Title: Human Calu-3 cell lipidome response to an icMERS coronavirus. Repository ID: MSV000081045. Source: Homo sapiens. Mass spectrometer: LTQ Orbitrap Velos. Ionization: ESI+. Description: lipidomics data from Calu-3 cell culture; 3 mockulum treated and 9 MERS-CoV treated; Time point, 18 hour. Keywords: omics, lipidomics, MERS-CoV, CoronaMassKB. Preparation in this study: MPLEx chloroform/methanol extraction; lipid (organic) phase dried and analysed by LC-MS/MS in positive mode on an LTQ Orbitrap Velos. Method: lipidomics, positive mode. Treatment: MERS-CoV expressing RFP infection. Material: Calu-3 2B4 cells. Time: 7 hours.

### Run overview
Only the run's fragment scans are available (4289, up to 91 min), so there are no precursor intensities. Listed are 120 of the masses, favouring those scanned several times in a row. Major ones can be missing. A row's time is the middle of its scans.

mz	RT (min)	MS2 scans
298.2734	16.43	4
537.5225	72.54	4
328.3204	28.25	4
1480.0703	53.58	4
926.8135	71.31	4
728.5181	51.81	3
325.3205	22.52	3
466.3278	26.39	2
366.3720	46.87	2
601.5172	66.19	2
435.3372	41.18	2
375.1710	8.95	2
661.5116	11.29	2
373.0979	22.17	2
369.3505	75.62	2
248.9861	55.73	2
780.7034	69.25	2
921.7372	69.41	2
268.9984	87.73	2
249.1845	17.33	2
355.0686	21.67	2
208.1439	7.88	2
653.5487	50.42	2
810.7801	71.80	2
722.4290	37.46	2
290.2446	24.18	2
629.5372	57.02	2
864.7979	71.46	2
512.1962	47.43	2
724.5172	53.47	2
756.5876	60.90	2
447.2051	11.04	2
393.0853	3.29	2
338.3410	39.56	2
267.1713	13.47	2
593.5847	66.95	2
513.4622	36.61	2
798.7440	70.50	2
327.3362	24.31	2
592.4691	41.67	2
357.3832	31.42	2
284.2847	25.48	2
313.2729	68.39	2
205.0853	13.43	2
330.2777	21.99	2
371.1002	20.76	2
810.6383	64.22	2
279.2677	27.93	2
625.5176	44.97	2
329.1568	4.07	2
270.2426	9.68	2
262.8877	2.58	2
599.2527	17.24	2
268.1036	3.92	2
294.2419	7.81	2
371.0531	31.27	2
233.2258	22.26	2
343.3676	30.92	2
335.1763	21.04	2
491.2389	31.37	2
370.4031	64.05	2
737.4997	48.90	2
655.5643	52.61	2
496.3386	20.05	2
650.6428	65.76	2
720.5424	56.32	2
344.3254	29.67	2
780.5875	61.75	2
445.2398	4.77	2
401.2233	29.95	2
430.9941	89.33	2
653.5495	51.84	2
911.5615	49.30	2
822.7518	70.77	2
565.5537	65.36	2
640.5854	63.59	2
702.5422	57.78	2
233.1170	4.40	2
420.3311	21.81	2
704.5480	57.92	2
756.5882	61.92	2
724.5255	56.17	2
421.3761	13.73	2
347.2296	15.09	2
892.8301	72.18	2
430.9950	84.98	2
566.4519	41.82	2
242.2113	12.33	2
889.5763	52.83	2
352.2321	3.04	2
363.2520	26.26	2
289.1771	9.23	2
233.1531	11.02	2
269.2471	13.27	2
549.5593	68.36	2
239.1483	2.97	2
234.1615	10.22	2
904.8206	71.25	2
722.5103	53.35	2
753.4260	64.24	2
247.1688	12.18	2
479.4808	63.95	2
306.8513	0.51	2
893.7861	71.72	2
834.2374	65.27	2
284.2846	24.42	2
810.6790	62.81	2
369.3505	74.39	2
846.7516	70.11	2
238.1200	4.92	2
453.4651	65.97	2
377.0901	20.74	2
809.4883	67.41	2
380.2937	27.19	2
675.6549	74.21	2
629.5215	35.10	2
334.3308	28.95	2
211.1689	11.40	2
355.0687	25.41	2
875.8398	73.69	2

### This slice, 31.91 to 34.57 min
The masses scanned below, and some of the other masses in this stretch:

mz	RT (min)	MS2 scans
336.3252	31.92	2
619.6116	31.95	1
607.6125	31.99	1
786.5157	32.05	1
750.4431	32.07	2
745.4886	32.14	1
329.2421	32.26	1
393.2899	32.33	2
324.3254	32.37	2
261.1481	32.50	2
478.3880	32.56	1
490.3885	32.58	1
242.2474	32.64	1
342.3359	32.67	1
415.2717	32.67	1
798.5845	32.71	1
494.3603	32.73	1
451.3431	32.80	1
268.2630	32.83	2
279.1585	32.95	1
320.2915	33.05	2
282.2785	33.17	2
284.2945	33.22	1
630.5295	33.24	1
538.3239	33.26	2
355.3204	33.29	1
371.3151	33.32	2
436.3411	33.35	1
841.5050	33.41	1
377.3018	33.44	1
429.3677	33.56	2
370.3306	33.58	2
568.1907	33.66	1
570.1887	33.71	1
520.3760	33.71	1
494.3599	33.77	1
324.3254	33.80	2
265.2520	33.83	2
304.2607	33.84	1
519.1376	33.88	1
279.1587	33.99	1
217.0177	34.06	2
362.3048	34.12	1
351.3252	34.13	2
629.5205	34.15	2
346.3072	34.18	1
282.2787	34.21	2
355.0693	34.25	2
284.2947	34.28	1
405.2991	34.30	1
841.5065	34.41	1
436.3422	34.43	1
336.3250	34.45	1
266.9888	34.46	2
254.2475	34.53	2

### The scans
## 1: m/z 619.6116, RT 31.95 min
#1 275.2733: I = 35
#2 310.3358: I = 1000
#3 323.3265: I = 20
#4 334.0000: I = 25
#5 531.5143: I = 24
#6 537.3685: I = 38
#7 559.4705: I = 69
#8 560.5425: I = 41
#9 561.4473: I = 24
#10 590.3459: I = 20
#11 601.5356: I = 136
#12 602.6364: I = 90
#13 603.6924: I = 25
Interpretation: Tentative composition C40H79N2O2+. A better scan would help confirm this.

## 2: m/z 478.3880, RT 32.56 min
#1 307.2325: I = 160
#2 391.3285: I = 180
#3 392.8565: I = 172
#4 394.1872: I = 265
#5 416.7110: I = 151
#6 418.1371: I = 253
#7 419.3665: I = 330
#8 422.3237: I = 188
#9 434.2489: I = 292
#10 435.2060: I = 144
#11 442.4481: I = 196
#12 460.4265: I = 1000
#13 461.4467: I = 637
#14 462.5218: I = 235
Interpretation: Tentative composition C29H52NO4+. A better scan would help confirm this. Some main peaks are unassigned, so the spectrum may be mixed.

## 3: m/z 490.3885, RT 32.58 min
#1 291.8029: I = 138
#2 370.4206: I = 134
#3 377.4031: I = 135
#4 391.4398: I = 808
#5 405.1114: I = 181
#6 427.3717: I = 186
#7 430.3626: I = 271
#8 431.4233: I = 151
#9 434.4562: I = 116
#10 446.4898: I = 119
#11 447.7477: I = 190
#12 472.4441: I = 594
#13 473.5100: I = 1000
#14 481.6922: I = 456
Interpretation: Tentative composition C30H52NO4+. Some main peaks are unassigned, so the spectrum may be mixed.

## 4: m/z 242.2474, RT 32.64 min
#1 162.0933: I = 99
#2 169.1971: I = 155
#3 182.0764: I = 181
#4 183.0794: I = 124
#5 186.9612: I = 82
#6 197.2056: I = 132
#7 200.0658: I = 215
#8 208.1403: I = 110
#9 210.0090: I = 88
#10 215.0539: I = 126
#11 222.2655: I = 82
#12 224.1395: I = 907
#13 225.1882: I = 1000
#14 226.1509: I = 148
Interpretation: Tentative composition C15H32NO+. A better scan would help confirm this.

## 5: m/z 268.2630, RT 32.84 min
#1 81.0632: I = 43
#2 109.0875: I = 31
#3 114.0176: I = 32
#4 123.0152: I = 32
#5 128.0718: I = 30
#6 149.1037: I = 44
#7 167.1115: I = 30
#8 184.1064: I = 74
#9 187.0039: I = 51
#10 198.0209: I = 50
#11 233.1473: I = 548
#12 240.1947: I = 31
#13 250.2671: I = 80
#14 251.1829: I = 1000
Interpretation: Composition C17H34NO+; not identified further. A better scan would help confirm this. Some main peaks are unassigned, so the spectrum may be mixed.

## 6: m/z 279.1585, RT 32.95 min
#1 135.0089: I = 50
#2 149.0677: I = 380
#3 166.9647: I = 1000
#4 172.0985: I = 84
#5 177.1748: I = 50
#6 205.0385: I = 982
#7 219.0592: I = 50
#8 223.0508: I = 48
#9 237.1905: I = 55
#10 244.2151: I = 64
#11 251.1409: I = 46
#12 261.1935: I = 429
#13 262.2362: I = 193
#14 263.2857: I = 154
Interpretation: Composition C16H23O4+; not identified further. A better scan would help confirm this. Some main peaks are unassigned, so the spectrum may be mixed.

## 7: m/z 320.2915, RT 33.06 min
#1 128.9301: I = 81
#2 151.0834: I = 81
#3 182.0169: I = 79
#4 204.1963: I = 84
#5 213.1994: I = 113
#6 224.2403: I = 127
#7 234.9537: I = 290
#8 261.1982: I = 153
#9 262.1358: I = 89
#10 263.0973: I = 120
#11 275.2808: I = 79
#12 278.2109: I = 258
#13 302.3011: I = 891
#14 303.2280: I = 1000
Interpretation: Tentative composition C19H39NNaO+. This ion alone may not settle the call.

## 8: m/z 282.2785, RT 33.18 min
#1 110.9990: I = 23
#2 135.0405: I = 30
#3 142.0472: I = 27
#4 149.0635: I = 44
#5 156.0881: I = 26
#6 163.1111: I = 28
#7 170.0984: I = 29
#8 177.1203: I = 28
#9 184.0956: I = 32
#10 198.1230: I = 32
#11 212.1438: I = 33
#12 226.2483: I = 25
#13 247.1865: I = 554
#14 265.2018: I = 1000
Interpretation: Tentative composition C18H36NO+. Some main peaks are unassigned, so the spectrum may be mixed.

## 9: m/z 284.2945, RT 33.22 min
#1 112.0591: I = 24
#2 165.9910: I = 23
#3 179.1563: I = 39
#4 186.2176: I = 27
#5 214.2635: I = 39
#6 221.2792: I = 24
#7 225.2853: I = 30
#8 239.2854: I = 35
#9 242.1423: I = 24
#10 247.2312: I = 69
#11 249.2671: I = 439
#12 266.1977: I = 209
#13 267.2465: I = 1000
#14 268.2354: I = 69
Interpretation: Tentative composition C18H38NO+.

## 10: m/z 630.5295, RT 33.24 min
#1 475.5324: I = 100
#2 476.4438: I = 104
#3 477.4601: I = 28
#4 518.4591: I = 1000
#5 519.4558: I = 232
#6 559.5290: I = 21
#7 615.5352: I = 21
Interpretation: Reads as inorganic or metal-containing ion. A better scan would help confirm this.

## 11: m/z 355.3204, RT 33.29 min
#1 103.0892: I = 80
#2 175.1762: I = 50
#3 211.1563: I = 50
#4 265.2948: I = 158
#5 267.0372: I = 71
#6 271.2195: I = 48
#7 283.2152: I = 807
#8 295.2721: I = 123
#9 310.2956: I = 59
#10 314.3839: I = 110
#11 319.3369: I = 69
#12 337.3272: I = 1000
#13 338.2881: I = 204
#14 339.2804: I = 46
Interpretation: Tentative composition C22H43O3+. A better scan would help confirm this. Some main peaks are unassigned, so the spectrum may be mixed.

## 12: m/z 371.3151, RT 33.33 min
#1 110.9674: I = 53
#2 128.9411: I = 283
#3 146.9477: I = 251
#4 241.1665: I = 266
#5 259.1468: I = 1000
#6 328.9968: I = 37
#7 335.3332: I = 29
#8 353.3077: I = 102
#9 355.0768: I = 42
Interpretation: Composition C22H43O4+; not identified further. A better scan would help confirm this. Some main peaks are unassigned, so the spectrum may be mixed.

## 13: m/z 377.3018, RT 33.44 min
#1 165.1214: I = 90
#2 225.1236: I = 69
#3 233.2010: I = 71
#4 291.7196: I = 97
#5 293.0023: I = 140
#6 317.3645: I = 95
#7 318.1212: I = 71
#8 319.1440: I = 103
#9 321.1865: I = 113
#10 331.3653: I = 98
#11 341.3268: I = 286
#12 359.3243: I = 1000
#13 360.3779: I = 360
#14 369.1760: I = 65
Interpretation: Tentative composition C22H42NaO3+. This ion alone may not settle the call.

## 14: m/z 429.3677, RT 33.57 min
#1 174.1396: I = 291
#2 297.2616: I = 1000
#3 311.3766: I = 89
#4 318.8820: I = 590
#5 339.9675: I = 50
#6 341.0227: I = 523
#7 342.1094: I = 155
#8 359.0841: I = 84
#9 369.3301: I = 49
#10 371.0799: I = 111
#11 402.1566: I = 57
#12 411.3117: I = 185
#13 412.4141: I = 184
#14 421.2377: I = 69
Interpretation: Reads as siloxane background ion. A better scan would help confirm this.

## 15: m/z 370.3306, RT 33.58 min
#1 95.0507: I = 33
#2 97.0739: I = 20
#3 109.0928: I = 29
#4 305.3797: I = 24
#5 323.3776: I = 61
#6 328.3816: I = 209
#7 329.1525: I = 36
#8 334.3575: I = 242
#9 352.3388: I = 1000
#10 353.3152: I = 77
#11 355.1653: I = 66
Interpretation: Composition C22H44NO3+; not identified further. A better scan would help confirm this. Some main peaks are unassigned, so the spectrum may be mixed.

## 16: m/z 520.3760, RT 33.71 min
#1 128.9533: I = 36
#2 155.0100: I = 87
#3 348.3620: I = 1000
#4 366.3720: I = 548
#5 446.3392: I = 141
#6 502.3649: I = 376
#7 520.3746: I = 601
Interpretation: Likely the lipid LPC O-19:2 (C27H54NO6P, [M+H]+).
Assigned peaks: 155.0100: C3H8O5P+; 348.3620: C24H46N+; 366.3720: C24H48NO+; 446.3392: C24H49NO4P+; 502.3649: C27H53NO5P+; 520.3746: precursor

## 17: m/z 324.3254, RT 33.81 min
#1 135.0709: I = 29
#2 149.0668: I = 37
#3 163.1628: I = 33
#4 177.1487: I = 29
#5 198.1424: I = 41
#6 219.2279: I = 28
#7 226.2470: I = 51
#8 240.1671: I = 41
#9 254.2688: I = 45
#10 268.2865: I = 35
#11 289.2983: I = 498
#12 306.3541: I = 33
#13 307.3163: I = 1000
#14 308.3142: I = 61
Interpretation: Tentative composition C21H42NO+. A better scan would help confirm this. Some main peaks are unassigned, so the spectrum may be mixed.

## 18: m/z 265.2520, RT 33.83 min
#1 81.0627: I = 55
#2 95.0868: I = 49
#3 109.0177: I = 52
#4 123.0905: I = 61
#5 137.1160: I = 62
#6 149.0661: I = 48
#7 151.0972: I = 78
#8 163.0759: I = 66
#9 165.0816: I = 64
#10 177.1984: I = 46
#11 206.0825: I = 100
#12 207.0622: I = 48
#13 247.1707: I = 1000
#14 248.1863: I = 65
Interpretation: Tentative composition C18H33O+. This ion alone may not settle the call. Some main peaks are unassigned, so the spectrum may be mixed.

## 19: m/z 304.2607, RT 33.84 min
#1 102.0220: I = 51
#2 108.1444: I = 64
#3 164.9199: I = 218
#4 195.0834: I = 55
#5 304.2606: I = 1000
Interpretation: Composition C18H35NNaO+; not identified further. This ion alone may not settle the call.

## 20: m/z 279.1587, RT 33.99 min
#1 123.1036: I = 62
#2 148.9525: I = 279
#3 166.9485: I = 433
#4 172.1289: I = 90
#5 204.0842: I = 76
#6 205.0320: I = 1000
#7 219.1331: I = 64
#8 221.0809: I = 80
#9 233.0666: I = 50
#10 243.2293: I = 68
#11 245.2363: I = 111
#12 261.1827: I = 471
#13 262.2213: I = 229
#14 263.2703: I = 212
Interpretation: Composition C16H23O4+; not identified further. A better scan would help confirm this. Some main peaks are unassigned, so the spectrum may be mixed.

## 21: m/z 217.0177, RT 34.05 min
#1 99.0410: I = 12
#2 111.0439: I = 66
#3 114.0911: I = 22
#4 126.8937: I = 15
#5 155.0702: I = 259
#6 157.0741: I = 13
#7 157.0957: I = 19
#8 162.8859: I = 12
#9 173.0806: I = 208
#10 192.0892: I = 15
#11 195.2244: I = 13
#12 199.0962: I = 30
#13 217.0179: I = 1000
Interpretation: Low-mass fragments fit 111.0439 C6H7O2+.

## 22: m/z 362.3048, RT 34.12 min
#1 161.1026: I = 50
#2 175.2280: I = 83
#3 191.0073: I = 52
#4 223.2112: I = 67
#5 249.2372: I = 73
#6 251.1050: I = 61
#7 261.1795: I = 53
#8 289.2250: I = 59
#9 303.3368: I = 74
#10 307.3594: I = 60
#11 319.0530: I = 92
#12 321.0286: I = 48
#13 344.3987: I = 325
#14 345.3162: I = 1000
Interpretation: Tentative composition C23H40NO2+. Some main peaks are unassigned, so the spectrum may be mixed.

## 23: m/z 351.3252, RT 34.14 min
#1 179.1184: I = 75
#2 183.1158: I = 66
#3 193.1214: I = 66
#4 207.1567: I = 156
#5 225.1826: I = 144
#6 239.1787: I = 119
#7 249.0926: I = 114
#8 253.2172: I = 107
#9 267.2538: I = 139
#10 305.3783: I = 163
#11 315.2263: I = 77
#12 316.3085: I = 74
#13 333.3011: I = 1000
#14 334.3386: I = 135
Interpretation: Composition C23H43O2+; not identified further. A better scan would help confirm this. Some main peaks are unassigned, so the spectrum may be mixed.

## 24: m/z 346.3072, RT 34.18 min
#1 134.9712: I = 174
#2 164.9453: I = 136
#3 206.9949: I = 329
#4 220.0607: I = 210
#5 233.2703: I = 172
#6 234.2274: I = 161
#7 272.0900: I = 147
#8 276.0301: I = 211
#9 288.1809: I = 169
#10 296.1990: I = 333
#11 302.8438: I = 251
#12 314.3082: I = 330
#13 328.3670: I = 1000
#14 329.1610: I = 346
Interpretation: Tentative composition C21H41NNaO+. This ion alone may not settle the call.

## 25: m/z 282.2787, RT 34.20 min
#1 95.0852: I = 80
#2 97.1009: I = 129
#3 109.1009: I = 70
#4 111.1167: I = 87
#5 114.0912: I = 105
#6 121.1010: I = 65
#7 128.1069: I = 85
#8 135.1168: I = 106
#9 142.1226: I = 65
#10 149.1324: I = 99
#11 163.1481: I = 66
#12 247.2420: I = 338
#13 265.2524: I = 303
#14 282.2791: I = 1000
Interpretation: Tentatively the lipid FA 18:1 amide (C18H35NO, [M+H]+).
Assigned peaks: 95.0852: C7H11+; 97.1009: C7H13+; 109.1009: C8H13+; 111.1167: C8H15+; 114.0912: C6H12NO+; 121.1010: C9H13+; 128.1069: C7H14NO+; 135.1168: C10H15+; 142.1226: C8H16NO+; 149.1324: C11H17+; 247.2420: C18H31+; 265.2524: C18H33O+; 282.2791: precursor

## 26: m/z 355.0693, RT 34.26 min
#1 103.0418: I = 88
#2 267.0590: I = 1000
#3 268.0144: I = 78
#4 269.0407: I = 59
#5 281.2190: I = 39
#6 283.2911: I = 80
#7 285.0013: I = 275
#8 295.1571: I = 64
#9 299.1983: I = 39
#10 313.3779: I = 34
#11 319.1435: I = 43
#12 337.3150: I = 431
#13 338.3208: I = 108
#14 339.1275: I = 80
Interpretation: Reads as siloxane background ion. A better scan would help confirm this.

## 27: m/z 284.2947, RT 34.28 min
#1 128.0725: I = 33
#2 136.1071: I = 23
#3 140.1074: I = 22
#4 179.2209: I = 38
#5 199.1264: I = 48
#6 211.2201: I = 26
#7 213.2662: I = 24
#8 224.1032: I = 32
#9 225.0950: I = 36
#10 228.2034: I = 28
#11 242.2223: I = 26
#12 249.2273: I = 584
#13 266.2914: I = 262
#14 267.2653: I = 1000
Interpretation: Tentative composition C18H38NO+.

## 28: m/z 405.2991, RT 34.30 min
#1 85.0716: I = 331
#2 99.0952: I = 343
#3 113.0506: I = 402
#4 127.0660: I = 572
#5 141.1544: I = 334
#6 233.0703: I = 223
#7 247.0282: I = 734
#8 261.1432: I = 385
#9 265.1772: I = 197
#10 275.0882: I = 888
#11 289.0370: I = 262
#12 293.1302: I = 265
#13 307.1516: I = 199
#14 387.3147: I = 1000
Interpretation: Tentative composition C25H41O4+. A better scan would help confirm this. Some main peaks are unassigned, so the spectrum may be mixed.

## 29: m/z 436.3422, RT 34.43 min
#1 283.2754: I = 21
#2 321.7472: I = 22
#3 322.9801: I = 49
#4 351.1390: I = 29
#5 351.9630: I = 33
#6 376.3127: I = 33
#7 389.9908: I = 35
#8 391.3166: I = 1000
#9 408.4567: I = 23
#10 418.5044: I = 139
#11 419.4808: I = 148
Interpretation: Tentative composition C26H46NO4+. A better scan would help confirm this. Some main peaks are unassigned, so the spectrum may be mixed.

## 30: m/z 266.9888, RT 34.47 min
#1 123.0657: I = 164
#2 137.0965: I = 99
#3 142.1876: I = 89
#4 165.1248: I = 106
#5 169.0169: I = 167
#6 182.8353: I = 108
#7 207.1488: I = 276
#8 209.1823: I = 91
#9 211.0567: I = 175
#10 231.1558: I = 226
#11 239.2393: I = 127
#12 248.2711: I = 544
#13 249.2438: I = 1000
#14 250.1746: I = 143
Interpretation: Reads as inorganic or metal-containing ion. A better scan would help confirm this.

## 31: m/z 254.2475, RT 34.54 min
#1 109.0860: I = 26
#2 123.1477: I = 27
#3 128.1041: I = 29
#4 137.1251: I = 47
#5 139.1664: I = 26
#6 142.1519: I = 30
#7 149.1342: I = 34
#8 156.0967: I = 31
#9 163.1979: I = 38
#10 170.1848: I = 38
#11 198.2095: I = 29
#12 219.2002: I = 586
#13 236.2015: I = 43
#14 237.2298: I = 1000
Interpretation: Composition C16H32NO+; not identified further. A better scan would help confirm this. Some main peaks are unassigned, so the spectrum may be mixed.

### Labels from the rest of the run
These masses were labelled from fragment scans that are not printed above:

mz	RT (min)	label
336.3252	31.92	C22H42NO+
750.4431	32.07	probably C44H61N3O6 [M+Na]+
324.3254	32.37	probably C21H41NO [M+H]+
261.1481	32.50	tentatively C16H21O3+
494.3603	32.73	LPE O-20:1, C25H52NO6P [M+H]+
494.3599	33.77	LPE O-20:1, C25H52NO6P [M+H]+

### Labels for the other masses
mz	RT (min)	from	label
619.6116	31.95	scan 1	tentatively C40H79N2O2+
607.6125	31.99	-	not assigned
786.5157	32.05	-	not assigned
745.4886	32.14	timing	probably [M+NH4]+ of the molecule that gives 750.4431 (C44H61N3O6)
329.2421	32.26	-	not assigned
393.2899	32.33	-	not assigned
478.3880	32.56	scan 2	tentatively C29H52NO4+ (the spectrum may be mixed)
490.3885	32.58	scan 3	tentatively C30H52NO4+ (the spectrum may be mixed)
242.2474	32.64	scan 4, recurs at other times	tentatively C15H32NO+ (perhaps background, or a peak's tail)
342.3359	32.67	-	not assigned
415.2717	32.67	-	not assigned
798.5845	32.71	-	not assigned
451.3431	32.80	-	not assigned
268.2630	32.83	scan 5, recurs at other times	probably C17H34NO+ (the spectrum may be mixed) (perhaps background, or a peak's tail)
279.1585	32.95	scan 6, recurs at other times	probably C16H23O4+ (the spectrum may be mixed) (perhaps background, or a peak's tail)
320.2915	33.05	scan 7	tentatively C19H39NNaO+
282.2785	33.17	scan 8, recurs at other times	tentatively C18H36NO+ (the spectrum may be mixed) (perhaps background, or a peak's tail)
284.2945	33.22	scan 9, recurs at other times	tentatively C18H38NO+ (perhaps background, or a peak's tail)
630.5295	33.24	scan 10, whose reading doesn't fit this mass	not assigned
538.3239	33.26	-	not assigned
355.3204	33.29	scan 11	tentatively C22H43O3+ (the spectrum may be mixed)
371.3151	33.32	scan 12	probably C22H43O4+ (the spectrum may be mixed)
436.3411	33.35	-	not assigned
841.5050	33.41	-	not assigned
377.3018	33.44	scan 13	tentatively C22H42NaO3+
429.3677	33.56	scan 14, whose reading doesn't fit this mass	not assigned
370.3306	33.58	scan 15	probably C22H44NO3+ (the spectrum may be mixed)
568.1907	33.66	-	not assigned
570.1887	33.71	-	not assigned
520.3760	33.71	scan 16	likely LPC O-19:2, C27H54NO6P [M+H]+
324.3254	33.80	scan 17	tentatively C21H42NO+ (the spectrum may be mixed)
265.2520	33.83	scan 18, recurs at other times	tentatively C18H33O+ (the spectrum may be mixed) (perhaps background, or a peak's tail)
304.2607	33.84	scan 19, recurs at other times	probably C18H35NNaO+ (perhaps background, or a peak's tail)
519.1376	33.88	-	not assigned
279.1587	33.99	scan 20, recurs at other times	probably C16H23O4+ (the spectrum may be mixed) (perhaps background, or a peak's tail)
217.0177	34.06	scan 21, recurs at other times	not assigned (perhaps background, or a peak's tail)
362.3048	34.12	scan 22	tentatively C23H40NO2+ (the spectrum may be mixed)
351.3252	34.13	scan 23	probably C23H43O2+ (the spectrum may be mixed)
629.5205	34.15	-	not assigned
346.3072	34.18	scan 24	tentatively C21H41NNaO+
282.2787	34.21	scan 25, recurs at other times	tentatively FA 18:1 amide, C18H35NO [M+H]+, usually a lab contaminant (perhaps background, or a peak's tail)
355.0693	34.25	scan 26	probably a siloxane background ion
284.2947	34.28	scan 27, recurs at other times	tentatively C18H38NO+ (perhaps background, or a peak's tail)
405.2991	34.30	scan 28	tentatively C25H41O4+ (the spectrum may be mixed)
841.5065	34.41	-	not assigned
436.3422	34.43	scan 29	tentatively C26H46NO4+ (the spectrum may be mixed)
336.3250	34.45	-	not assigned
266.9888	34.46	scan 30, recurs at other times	probably an inorganic or metal-containing ion (perhaps background, or a peak's tail)
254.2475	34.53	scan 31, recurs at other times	probably C16H32NO+ (the spectrum may be mixed) (perhaps background, or a peak's tail)

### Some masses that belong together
- At 32.07 min, 2 masses probably come from one molecule, C44H61N3O6: 750.4431 [M+Na]+ and 745.4886 [M+NH4]+.